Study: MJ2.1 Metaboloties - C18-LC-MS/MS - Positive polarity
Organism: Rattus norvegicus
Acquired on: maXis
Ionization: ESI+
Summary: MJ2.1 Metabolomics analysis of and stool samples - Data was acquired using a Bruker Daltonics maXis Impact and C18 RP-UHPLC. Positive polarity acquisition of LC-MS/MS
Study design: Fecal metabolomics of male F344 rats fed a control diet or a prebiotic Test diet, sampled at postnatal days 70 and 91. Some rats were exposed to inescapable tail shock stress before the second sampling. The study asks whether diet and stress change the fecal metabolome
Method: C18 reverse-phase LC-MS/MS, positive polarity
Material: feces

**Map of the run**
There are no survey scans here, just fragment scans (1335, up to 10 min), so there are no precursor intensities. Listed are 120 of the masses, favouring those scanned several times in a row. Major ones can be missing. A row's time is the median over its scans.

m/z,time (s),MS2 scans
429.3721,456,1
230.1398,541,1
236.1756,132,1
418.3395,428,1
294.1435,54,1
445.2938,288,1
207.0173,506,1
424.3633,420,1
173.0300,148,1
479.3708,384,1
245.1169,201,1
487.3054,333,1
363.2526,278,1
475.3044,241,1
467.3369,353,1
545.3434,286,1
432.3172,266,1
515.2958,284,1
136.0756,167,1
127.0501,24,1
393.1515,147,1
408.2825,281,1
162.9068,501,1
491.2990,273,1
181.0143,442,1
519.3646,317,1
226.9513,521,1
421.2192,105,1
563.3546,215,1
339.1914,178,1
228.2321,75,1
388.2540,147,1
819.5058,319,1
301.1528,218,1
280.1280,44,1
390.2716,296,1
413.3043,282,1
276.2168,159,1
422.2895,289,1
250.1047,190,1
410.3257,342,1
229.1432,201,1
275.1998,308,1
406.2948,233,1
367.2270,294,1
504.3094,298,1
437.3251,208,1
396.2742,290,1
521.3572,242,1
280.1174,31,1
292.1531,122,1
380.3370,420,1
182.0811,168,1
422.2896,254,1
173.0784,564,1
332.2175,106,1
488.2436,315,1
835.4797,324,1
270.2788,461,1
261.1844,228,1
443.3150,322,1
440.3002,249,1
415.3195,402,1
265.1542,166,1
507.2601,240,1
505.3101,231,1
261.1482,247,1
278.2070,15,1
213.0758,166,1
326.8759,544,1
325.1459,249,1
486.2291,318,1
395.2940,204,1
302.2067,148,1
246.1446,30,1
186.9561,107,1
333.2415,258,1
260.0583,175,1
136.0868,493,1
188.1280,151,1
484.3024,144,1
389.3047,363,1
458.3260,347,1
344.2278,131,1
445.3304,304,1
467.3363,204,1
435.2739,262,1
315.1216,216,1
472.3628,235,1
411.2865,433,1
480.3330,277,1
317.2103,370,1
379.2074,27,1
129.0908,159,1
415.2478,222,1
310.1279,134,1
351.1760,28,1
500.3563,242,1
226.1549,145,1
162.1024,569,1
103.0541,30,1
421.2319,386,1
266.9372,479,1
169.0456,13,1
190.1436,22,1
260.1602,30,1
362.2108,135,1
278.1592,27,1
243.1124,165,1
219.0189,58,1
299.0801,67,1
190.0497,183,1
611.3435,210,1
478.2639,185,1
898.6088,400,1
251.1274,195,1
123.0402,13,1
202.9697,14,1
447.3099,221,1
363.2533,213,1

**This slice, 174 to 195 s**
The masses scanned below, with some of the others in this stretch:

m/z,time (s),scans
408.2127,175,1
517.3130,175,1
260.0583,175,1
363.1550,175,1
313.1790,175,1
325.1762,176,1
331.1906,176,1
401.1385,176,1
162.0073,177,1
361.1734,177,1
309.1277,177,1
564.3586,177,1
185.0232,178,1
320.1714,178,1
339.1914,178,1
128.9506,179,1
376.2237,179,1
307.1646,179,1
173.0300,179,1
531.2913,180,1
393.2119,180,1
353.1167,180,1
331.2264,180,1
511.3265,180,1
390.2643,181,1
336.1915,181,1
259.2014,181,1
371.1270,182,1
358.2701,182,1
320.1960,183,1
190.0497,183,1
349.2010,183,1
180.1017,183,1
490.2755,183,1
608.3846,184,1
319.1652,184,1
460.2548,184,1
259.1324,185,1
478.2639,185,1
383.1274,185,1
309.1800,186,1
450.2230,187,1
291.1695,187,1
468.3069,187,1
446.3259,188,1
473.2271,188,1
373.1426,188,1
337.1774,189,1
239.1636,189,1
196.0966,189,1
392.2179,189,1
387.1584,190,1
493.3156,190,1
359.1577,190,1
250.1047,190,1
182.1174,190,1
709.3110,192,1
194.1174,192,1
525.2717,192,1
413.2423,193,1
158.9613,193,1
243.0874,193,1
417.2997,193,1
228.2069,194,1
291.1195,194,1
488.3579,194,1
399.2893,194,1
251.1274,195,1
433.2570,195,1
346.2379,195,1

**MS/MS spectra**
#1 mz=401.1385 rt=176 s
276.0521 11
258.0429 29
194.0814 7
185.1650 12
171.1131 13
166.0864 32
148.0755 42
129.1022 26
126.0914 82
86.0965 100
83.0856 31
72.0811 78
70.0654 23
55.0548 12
Candidate ion formulas, none certain: C17H23ClFN4O4+, score 0.72; C18H21N6O3S+, score 0.12. The first would be C17H22ClFN4O4 as [M+H]+. Under C17H23ClFN4O4+: assigned ions: 258.0429 C10H10ClFN3O2+, 185.1650 C10H21N2O+, 171.1131 C8H15N2O2+, 148.0755 C9H10NO+, 129.1022 C6H13N2O+, 126.0914 C7H12NO+, 86.0965 C5H12N+, 83.0856 C6H11+, 72.0811 C4H10N+, 70.0654 C4H8N+, 55.0548 C4H7+.

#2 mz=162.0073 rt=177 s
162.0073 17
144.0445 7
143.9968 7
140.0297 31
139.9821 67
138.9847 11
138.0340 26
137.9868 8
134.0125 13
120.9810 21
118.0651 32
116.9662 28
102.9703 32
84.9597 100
Likely inorganic or metal-containing ion. Estimated probability 0.80.

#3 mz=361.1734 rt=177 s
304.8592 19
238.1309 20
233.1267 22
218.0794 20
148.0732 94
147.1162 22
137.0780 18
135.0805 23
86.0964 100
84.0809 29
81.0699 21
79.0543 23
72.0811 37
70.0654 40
Fragments with one fitting formula: 147.1162 C11H15+, 135.0805 C9H11O+, 86.0964 C5H12N+, 84.0809 C5H10N+, 81.0699 C6H9+, 79.0543 C6H7+, 72.0811 C4H10N+, 70.0654 C4H8N+.

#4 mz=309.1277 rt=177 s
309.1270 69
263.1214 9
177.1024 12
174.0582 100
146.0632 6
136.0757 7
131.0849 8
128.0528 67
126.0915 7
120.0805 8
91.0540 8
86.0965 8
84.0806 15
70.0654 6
[M+H]+ of C15H20N2O3S, probably benzylpenilloic acid, CC1(C)SC(CNC(=O)Cc2ccccc2)NC1C(=O)O. Estimated probability 0.75.
Candidates for C15H20N2O3S [M+H]+, with the chance of each:
- benzylpenilloic acid, CC1(C)SC(CNC(=O)Cc2ccccc2)NC1C(=O)O: 0.75
- other: 0.25
Peak assignments:
- 309.1270 C15H21N2O3S+ precursor
- 263.1214 C14H19N2OS+ (CH2O2 lost)
- 177.1024 C10H13N2O+
- 174.0582 C7H12NO2S+ (piece *CC1NC(C(=O)O)C(C)(C)S1)
- 146.0632 C6H12NOS+
- 136.0757 C8H10NO+ (piece *NC(=O)Cc1ccccc1)
- 131.0849 C10H11+
- 128.0528 C6H10NS+
- 126.0915 C7H12NO+
- 120.0805 C8H10N+
- 91.0540 C7H7+ benzyl/tropylium
- 86.0965 C5H12N+
- 84.0806 C5H10N+
- 70.0654 C4H8N+

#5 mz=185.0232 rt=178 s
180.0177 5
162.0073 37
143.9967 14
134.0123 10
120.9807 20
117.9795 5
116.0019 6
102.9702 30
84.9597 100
Probably not a sample metabolite as such: calcium adduct ion, CaC5H9N2O3+. Estimated probability 0.93.

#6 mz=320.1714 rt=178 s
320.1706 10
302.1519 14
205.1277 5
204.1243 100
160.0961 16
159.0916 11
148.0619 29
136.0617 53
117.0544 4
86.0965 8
Ion C15H22N5O3+, likely [M+H]+ of C15H21N5O3; structure open. Estimated probability 0.97.
Candidates for C15H21N5O3 [M+H]+, with the chance of each:
- CC(C)=CCNc1ncnc2c1ncn2C1CC(O)C(CO)O1: 0.28
- 5  -Deoxy-deoxyzeatin riboside, CC(C)=CCNc1ncnc2c1ncn2C1OC(C)C(O)C1O: 0.03
- other: 0.69
Peak assignments:
- 320.1706 C15H22N5O3+ precursor
- 204.1243 C10H14N5+
- 160.0961 C7H14NO3+
- 159.0916 C10H11N2+
- 148.0619 C6H6N5+
- 136.0617 C5H6N5+
- 117.0544 C5H9O3+
- 86.0965 C5H12N+

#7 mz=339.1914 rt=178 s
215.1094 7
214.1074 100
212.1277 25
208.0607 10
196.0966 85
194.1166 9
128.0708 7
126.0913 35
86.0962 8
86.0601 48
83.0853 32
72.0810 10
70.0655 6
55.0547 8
Candidate ion formulas, none certain: C17H27N2O5+, score 0.62. The first would be C17H26N2O5 as [M+H]+. Under C17H27N2O5+: peaks explained: 214.1074 C10H16NO4+, 212.1277 C11H18NO3+, 208.0607 C10H10NO4+, 196.0966 C10H14NO3+, 194.1166 C11H16NO2+, 128.0708 C6H10NO2+, 126.0913 C7H12NO+, 86.0962 C5H12N+, 86.0601 C4H8NO+, 83.0853 C6H11+, 72.0810 C4H10N+, 70.0655 C4H8N+, 55.0547 C4H7+.

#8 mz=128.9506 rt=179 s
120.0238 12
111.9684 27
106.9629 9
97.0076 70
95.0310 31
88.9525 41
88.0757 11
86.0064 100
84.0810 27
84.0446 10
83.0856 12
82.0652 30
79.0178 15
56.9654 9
No confident match or formula.

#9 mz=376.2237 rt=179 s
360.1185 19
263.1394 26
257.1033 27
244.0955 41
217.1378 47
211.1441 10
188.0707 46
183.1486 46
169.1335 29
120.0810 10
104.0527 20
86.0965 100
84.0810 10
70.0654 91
Ion C20H30N3O4+, likely [M+H]+ of C20H29N3O4; structure open. Estimated probability 0.73.
Peak assignments:
- 263.1394 C14H19N2O3+
- 211.1441 C11H19N2O2+
- 188.0707 C11H10NO2+
- 183.1486 C10H19N2O+
- 169.1335 C9H17N2O+
- 120.0810 C8H10N+
- 86.0965 C5H12N+
- 84.0810 C5H10N+
- 70.0654 C4H8N+

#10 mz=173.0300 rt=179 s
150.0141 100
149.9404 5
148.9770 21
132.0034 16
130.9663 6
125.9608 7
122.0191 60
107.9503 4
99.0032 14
Likely inorganic or metal-containing ion. A better scan would help confirm this. Estimated probability 0.78.

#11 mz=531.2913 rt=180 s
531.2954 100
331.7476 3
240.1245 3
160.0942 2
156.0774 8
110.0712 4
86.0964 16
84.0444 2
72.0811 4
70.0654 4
Fragments with one fitting formula: 110.0712 C5H8N3+, 86.0964 C5H12N+, 84.0444 C4H6NO+, 72.0811 C4H10N+, 70.0654 C4H8N+.

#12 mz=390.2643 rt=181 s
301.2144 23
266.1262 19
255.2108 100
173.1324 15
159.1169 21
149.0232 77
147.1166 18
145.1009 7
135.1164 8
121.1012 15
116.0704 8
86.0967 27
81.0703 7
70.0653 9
Ion C23H36NO4+, likely [M+H]+ of C23H35NO4; structure open. Estimated probability 0.70.
Candidates for C23H35NO4 [M+H]+, with the chance of each:
- CC12CCC(O)CC1=CCC1C2CCC2(C)C(NC(=O)CCC(=O)O)CCC12: 0.08
- CC12CCC(OC(=O)CCC(=O)O)CC1=CCC1C2CCC2(C)C(N)CCC12: 0.07
- other: 0.85
Peak assignments:
- 255.2108 C19H27+
- 173.1324 C13H17+
- 159.1169 C12H15+
- 149.0232 C8H5O3+
- 147.1166 C11H15+
- 145.1009 C11H13+
- 135.1164 C10H15+
- 121.1012 C9H13+
- 116.0704 C5H10NO2+
- 86.0967 C5H12N+
- 81.0703 C6H9+
- 70.0653 C4H8N+

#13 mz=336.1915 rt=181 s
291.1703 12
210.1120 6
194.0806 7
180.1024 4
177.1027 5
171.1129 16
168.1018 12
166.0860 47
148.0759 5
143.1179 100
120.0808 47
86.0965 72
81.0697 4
Ion C17H26N3O4+, likely [M+H]+ of C17H25N3O4; structure open. Estimated probability 0.96.
Candidates for C17H25N3O4 [M+H]+, with the chance of each:
- Gly-Leu-Phe, CC(C)CC(NC(=O)CN)C(=O)NC(Cc1ccccc1)C(=O)O: 0.20
- Leu-Gly-Phe, CC(C)CC(N)C(=O)NCC(=O)NC(Cc1ccccc1)C(=O)O: 0.05
- Val-Ala-Phe, CC(NC(=O)C(N)C(C)C)C(=O)NC(Cc1ccccc1)C(=O)O: 0.04
- other: 0.71
Peak assignments:
- 291.1703 C16H23N2O3+ (CH3NO lost)
- 210.1120 C11H16NO3+
- 194.0806 C10H12NO3+
- 180.1024 C10H14NO2+
- 177.1027 C10H13N2O+
- 171.1129 C8H15N2O2+
- 168.1018 C9H14NO2+
- 166.0860 C9H12NO2+
- 148.0759 C9H10NO+
- 143.1179 C7H15N2O+
- 120.0808 C8H10N+
- 86.0965 C5H12N+
- 81.0697 C6H9+

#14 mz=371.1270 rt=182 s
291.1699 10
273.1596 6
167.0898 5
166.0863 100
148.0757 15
Ion formula C16H23N2O6S+; adduct and structure open. Another ion of the same compound would help confirm this. Estimated probability 0.92.
Peak assignments:
- 291.1699 C16H23N2O3+ (SO3 lost)
- 273.1596 C16H21N2O2+ (H2O4S lost)
- 166.0863 C9H12NO2+
- 148.0757 C9H10NO+

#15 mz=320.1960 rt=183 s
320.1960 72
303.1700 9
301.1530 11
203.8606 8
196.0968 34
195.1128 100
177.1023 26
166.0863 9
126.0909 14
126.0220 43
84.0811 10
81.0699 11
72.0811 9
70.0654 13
Fragments with one fitting formula: 84.0811 C5H10N+, 81.0699 C6H9+, 72.0811 C4H10N+, 70.0654 C4H8N+.

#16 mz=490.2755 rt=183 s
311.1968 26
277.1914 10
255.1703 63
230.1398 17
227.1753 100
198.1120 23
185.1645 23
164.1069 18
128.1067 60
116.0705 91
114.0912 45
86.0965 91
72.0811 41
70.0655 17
Ion C22H40N3O9+, likely [M+H]+ of C22H39N3O9; structure open. Estimated probability 0.91.
Peak assignments:
- 311.1968 C16H27N2O4+
- 277.1914 C16H25N2O2+
- 255.1703 C13H23N2O3+
- 227.1753 C12H23N2O2+
- 198.1120 C10H16NO3+
- 185.1645 C10H21N2O+
- 164.1069 C10H14NO+
- 128.1067 C7H14NO+
- 116.0705 C5H10NO2+
- 114.0912 C6H12NO+
- 86.0965 C5H12N+
- 72.0811 C4H10N+
- 70.0655 C4H8N+

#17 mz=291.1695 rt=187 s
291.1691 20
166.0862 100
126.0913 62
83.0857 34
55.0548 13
Tentative composition C16H23N2O3+. A better scan would help confirm this. Estimated probability 0.72.
Peak assignments:
- 291.1691 C16H23N2O3+ precursor
- 166.0862 C9H12NO2+
- 126.0913 C7H12NO+
- 83.0857 C6H11+
- 55.0548 C4H7+

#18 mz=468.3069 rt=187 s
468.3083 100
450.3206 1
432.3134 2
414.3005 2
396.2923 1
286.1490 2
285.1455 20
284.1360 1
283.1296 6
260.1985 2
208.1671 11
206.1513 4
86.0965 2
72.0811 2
Ion formula C27H43NNaO4+; adduct and structure open. Another ion of the same compound would help confirm this. Estimated probability 0.94.
Peak assignments:
- 468.3083 C27H43NNaO4+ precursor
- 414.3005 C26H40NO3+ (CH3NaO lost)
- 285.1455 C16H22NaO3+
- 283.1296 C16H20NaO3+
- 260.1985 C15H27NNaO+
- 208.1671 C11H23NNaO+
- 206.1513 C11H21NNaO+
- 86.0965 C5H12N+
- 72.0811 C4H10N+

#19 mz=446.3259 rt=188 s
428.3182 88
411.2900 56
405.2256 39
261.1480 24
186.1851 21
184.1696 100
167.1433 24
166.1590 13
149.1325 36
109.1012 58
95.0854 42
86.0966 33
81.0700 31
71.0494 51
Ion formula C27H44NO4+; adduct and structure open. Estimated probability 0.97.
Peak assignments:
- 411.2900 C27H39O3+ (H2O + NH3 lost)
- 261.1480 C16H21O3+
- 186.1851 C11H24NO+
- 184.1696 C11H22NO+
- 167.1433 C11H19O+
- 166.1590 C11H20N+
- 149.1325 C11H17+
- 109.1012 C8H13+
- 95.0854 C7H11+
- 86.0966 C5H12N+
- 81.0700 C6H9+
- 71.0494 C4H7O+

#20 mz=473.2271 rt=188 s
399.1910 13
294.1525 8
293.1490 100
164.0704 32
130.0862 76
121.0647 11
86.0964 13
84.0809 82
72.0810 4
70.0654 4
Candidate ion formulas, none certain: C25H33N2O7+, score 0.66. Under C25H33N2O7+: assigned product ions: 399.1910 C22H27N2O5+, 293.1490 C15H21N2O4+, 164.0704 C9H10NO2+, 130.0862 C6H12NO2+, 121.0647 C8H9O+, 86.0964 C5H12N+, 84.0809 C5H10N+, 72.0810 C4H10N+, 70.0654 C4H8N+.

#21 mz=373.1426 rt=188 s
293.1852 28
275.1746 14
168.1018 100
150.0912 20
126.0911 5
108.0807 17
Precursor loses SO3 to 293.1852. Candidate ion formulas, none certain: C16H25N2O6S+, score 0.65. The first would be C16H24N2O6S as [M+H]+. Under C16H25N2O6S+: assigned product ions: 293.1852 C16H25N2O3+, 275.1746 C16H23N2O2+, 168.1018 C9H14NO2+, 150.0912 C9H12NO+, 126.0911 C7H12NO+, 108.0807 C7H10N+.

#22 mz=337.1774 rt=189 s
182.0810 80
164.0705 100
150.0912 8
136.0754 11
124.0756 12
Fragments with one fitting formula: 150.0912 C9H12NO+, 136.0754 C8H10NO+, 124.0756 C7H10NO+. Candidate ion formulas, none certain: C14H29N2O5S+, score 0.17.

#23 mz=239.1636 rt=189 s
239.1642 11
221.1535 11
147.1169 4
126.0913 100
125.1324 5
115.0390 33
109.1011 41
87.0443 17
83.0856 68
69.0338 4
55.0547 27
Ion C14H23O3+, likely [M+H]+ of C14H22O3; structure open. Estimated probability 0.70.
Candidates for C14H22O3 [M+H]+, with the chance of each:
- cyclohexanecarbonyl cyclohexanecarboxylate, O=C(OC(=O)C1CCCCC1)C1CCCCC1: 0.11
- other: 0.89
Peak assignments:
- 239.1642 C14H23O3+ precursor
- 221.1535 C14H21O2+ (H2O lost)
- 147.1169 C11H15+ (C3H8O3 lost)
- 125.1324 C9H17+
- 115.0390 C5H7O3+
- 109.1011 C8H13+
- 87.0443 C4H7O2+
- 83.0856 C6H11+
- 69.0338 C4H5O+
- 55.0547 C4H7+

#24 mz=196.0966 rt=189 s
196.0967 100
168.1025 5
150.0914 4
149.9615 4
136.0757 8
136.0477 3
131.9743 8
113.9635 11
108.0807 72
Ion C10H14NO3+, likely [M+H]+ of C10H13NO3; structure open. Estimated probability 0.84.
Candidates for C10H13NO3 [M+H]+, with the chance of each:
- 3-(5-formyl-2,4-dimethyl-1H-pyrrol-3-yl)propanoic acid, Cc1[nH]c(C=O)c(C)c1CCC(=O)O: 0.50
- methyl 3-(2-formyl-4-methyl-1H-pyrrol-3-yl)propanoate, COC(=O)CCc1c(C)c[nH]c1C=O: 0.07
- 3-(4-ethyl-5-formyl-1H-pyrrol-3-yl)propanoic acid, CCc1c(CCC(=O)O)c[nH]c1C=O: 0.06
- other: 0.37
Peak assignments:
- 196.0967 C10H14NO3+ precursor
- 168.1025 C9H14NO2+ (CO lost)
- 150.0914 C9H12NO+ (CH2O2 lost)
- 136.0757 C8H10NO+ (C2H4O2 lost)
- 108.0807 C7H10N+ (C3H4O3 lost)

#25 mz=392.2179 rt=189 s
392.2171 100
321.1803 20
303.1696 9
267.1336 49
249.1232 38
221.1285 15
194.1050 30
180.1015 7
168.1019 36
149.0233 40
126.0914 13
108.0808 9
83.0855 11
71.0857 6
Tentative composition C20H30N3O5+. Estimated probability 0.54.
Peak assignments:
- 392.2171 C20H30N3O5+ precursor
- 321.1803 C17H25N2O4+ (C3H5NO lost)
- 303.1696 C17H23N2O3+ (C3H7NO2 lost)
- 267.1336 C13H19N2O4+
- 249.1232 C13H17N2O3+
- 221.1285 C12H17N2O2+
- 194.1050 C10H14N2O2+•
- 180.1015 C10H14NO2+
- 168.1019 C9H14NO2+
- 149.0233 C8H5O3+
- 126.0914 C7H12NO+
- 108.0808 C7H10N+
- 83.0855 C6H11+
- 71.0857 C5H11+

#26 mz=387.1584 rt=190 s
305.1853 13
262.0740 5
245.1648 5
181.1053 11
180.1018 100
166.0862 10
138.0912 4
Candidate ion formulas, none certain: C17H27N2O6S+, score 0.67. The first would be C17H26N2O6S as [M+H]+. Under C17H27N2O6S+: fragments: 305.1853 C17H25N2O3+, 262.0740 C10H16NO5S+, 245.1648 C15H21N2O+, 180.1018 C10H14NO2+, 166.0862 C9H12NO2+, 138.0912 C8H12NO+.

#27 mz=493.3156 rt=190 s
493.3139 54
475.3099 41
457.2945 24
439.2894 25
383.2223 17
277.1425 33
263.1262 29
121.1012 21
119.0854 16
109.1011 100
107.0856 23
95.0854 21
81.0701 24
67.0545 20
Precursor loses 2 H2O to 457.2945. Fragments with one fitting formula: 121.1012 C9H13+, 119.0854 C9H11+, 109.1011 C8H13+, 107.0856 C8H11+, 95.0854 C7H11+, 81.0701 C6H9+, 67.0545 C5H7+.

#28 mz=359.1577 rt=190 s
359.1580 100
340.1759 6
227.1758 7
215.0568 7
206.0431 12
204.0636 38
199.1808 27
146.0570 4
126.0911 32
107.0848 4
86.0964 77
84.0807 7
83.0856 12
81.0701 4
Ion C17H24N2NaO5+, likely [M+Na]+ of C17H24N2O5; structure open. A better scan would help confirm this. Estimated probability 0.73.
Peak assignments:
- 359.1580 C17H24N2NaO5+ precursor
- 206.0431 C8H9NNaO4+
- 204.0636 C9H11NNaO3+
- 146.0570 C7H9NNaO+
- 126.0911 C7H12NO+
- 107.0848 C8H11+
- 86.0964 C5H12N+
- 84.0807 C5H10N+
- 83.0856 C6H11+
- 81.0701 C6H9+

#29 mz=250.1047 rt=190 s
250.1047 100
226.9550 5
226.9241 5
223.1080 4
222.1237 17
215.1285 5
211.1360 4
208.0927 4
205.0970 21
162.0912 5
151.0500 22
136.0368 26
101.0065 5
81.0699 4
Tentative composition C11H17NNaO4+. A better scan would help confirm this.

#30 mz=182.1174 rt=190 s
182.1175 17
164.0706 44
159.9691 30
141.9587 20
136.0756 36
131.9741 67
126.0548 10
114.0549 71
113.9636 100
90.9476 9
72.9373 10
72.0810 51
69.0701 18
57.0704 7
Ion formula C10H16NO2+; adduct and structure open. Possibly formed in the source. Some main peaks are unassigned, so the spectrum may be mixed.

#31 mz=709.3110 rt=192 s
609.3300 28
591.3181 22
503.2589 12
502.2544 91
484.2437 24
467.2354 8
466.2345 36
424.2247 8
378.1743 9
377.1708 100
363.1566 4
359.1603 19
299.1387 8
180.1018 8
Candidate ion formulas, none certain: C41H45N2O9+, score 0.09.

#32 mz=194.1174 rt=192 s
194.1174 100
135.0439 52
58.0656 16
[M]+ of C11H16NO2; best candidate, uncertain: (4-carboxyphenyl)methyl-trimethylazanium, C[N+](C)(C)Cc1ccc(C(=O)O)cc1. Estimated probability 0.58.
Candidates for C11H16NO2 [M]+, with the chance of each:
- (4-carboxyphenyl)methyl-trimethylazanium, C[N+](C)(C)Cc1ccc(C(=O)O)cc1: 0.58
- (3-carboxyphenyl)methyl-trimethylazanium, C[N+](C)(C)Cc1cccc(C(=O)O)c1: 0.06
- other: 0.36
Peak assignments:
- 194.1174 C11H16NO2+ precursor
- 135.0439 C8H7O2+ (C3H9N lost)
- 58.0656 C3H8N+

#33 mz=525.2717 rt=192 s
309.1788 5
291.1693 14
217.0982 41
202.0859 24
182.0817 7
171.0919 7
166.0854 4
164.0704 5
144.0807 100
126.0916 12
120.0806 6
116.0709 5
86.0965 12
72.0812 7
Fragments with one fitting formula: 171.0919 C11H11N2+, 144.0807 C10H10N+, 126.0916 C7H12NO+, 120.0806 C8H10N+, 116.0709 C5H10NO2+, 86.0965 C5H12N+, 72.0812 C4H10N+.

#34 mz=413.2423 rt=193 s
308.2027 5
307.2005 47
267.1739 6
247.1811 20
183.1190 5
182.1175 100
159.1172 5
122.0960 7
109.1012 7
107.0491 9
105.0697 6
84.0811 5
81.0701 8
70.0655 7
Tentative composition C24H33N2O4+. Estimated probability 0.79.
Peak assignments:
- 307.2005 C17H27N2O3+
- 267.1739 C19H23O+
- 247.1811 C15H23N2O+
- 182.1175 C10H16NO2+
- 159.1172 C12H15+
- 122.0960 C8H12N+
- 109.1012 C8H13+
- 107.0491 C7H7O+
- 105.0697 C8H9+
- 84.0811 C5H10N+
- 81.0701 C6H9+
- 70.0655 C4H8N+

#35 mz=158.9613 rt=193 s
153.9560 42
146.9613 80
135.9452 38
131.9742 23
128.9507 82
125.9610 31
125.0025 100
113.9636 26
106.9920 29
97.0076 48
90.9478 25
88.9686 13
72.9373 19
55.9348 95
Likely salt cluster ion. Estimated probability 0.80.

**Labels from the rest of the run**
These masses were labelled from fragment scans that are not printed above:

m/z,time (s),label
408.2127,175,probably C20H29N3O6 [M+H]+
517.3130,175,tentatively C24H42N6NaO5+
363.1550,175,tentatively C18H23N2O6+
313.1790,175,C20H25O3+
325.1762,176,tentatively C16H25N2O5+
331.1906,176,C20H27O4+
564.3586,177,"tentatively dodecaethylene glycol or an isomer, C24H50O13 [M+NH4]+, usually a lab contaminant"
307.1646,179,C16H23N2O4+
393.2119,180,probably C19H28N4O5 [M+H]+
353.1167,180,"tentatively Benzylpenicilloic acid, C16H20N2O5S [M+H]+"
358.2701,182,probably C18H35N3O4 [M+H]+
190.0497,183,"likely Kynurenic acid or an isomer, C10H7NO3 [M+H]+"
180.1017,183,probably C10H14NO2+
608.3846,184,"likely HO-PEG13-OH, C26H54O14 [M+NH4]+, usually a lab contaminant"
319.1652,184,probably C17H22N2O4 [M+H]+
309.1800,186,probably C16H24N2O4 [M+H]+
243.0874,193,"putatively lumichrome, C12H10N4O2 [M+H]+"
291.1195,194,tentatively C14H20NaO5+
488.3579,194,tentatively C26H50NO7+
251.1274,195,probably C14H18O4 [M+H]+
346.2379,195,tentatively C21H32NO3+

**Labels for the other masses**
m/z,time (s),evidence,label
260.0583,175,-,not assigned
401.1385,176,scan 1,not assigned
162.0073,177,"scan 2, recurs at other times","probably an inorganic or metal-containing ion (perhaps background, or a peak's tail)"
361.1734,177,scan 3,not assigned
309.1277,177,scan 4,"likely benzylpenilloic acid, C15H20N2O3S [M+H]+"
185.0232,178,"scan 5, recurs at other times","probably a calcium adduct ion (perhaps background, or a peak's tail)"
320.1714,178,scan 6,probably C15H21N5O3 [M+H]+
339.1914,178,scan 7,not assigned
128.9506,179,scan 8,not assigned
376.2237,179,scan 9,probably C20H29N3O4 [M+H]+
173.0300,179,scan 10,probably an inorganic or metal-containing ion
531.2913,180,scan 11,not assigned
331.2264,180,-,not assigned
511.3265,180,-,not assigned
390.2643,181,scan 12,probably C23H35NO4 [M+H]+
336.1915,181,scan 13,probably C17H25N3O4 [M+H]+
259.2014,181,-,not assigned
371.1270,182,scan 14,probably C16H23N2O6S+
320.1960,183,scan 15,not assigned
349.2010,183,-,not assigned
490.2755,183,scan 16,probably C22H39N3O9 [M+H]+
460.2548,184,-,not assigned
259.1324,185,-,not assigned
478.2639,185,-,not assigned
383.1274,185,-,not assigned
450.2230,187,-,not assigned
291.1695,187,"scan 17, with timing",probably [M+H-H2O]+ of the molecule that gives 309.1800 (C16H24N2O4)
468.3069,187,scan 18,probably C27H43NNaO4+
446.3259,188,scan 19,C27H44NO4+
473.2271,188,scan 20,not assigned
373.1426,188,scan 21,not assigned
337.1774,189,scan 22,not assigned
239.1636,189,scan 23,probably C14H22O3 [M+H]+
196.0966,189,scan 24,probably C10H13NO3 [M+H]+
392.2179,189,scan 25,tentatively C20H30N3O5+
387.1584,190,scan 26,not assigned
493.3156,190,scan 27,not assigned
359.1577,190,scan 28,probably C17H24N2O5 [M+Na]+
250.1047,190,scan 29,tentatively C11H17NNaO4+
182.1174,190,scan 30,probably C10H16NO2+ (the spectrum may be mixed)
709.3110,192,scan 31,not assigned
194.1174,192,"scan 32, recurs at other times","tentatively (4-carboxyphenyl)methyl-trimethylazanium, C11H16NO2 [M]+, usually a lab contaminant (perhaps background, or a peak's tail)"
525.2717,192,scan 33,not assigned
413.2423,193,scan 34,tentatively C24H33N2O4+
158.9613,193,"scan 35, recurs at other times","probably a salt cluster ion (perhaps background, or a peak's tail)"
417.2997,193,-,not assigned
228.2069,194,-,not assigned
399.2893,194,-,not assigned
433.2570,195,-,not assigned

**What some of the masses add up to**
- At 186 s, 2 masses probably come from one molecule, C16H24N2O4: 309.1800 [M+H]+ and 291.1695 [M+H-H2O]+.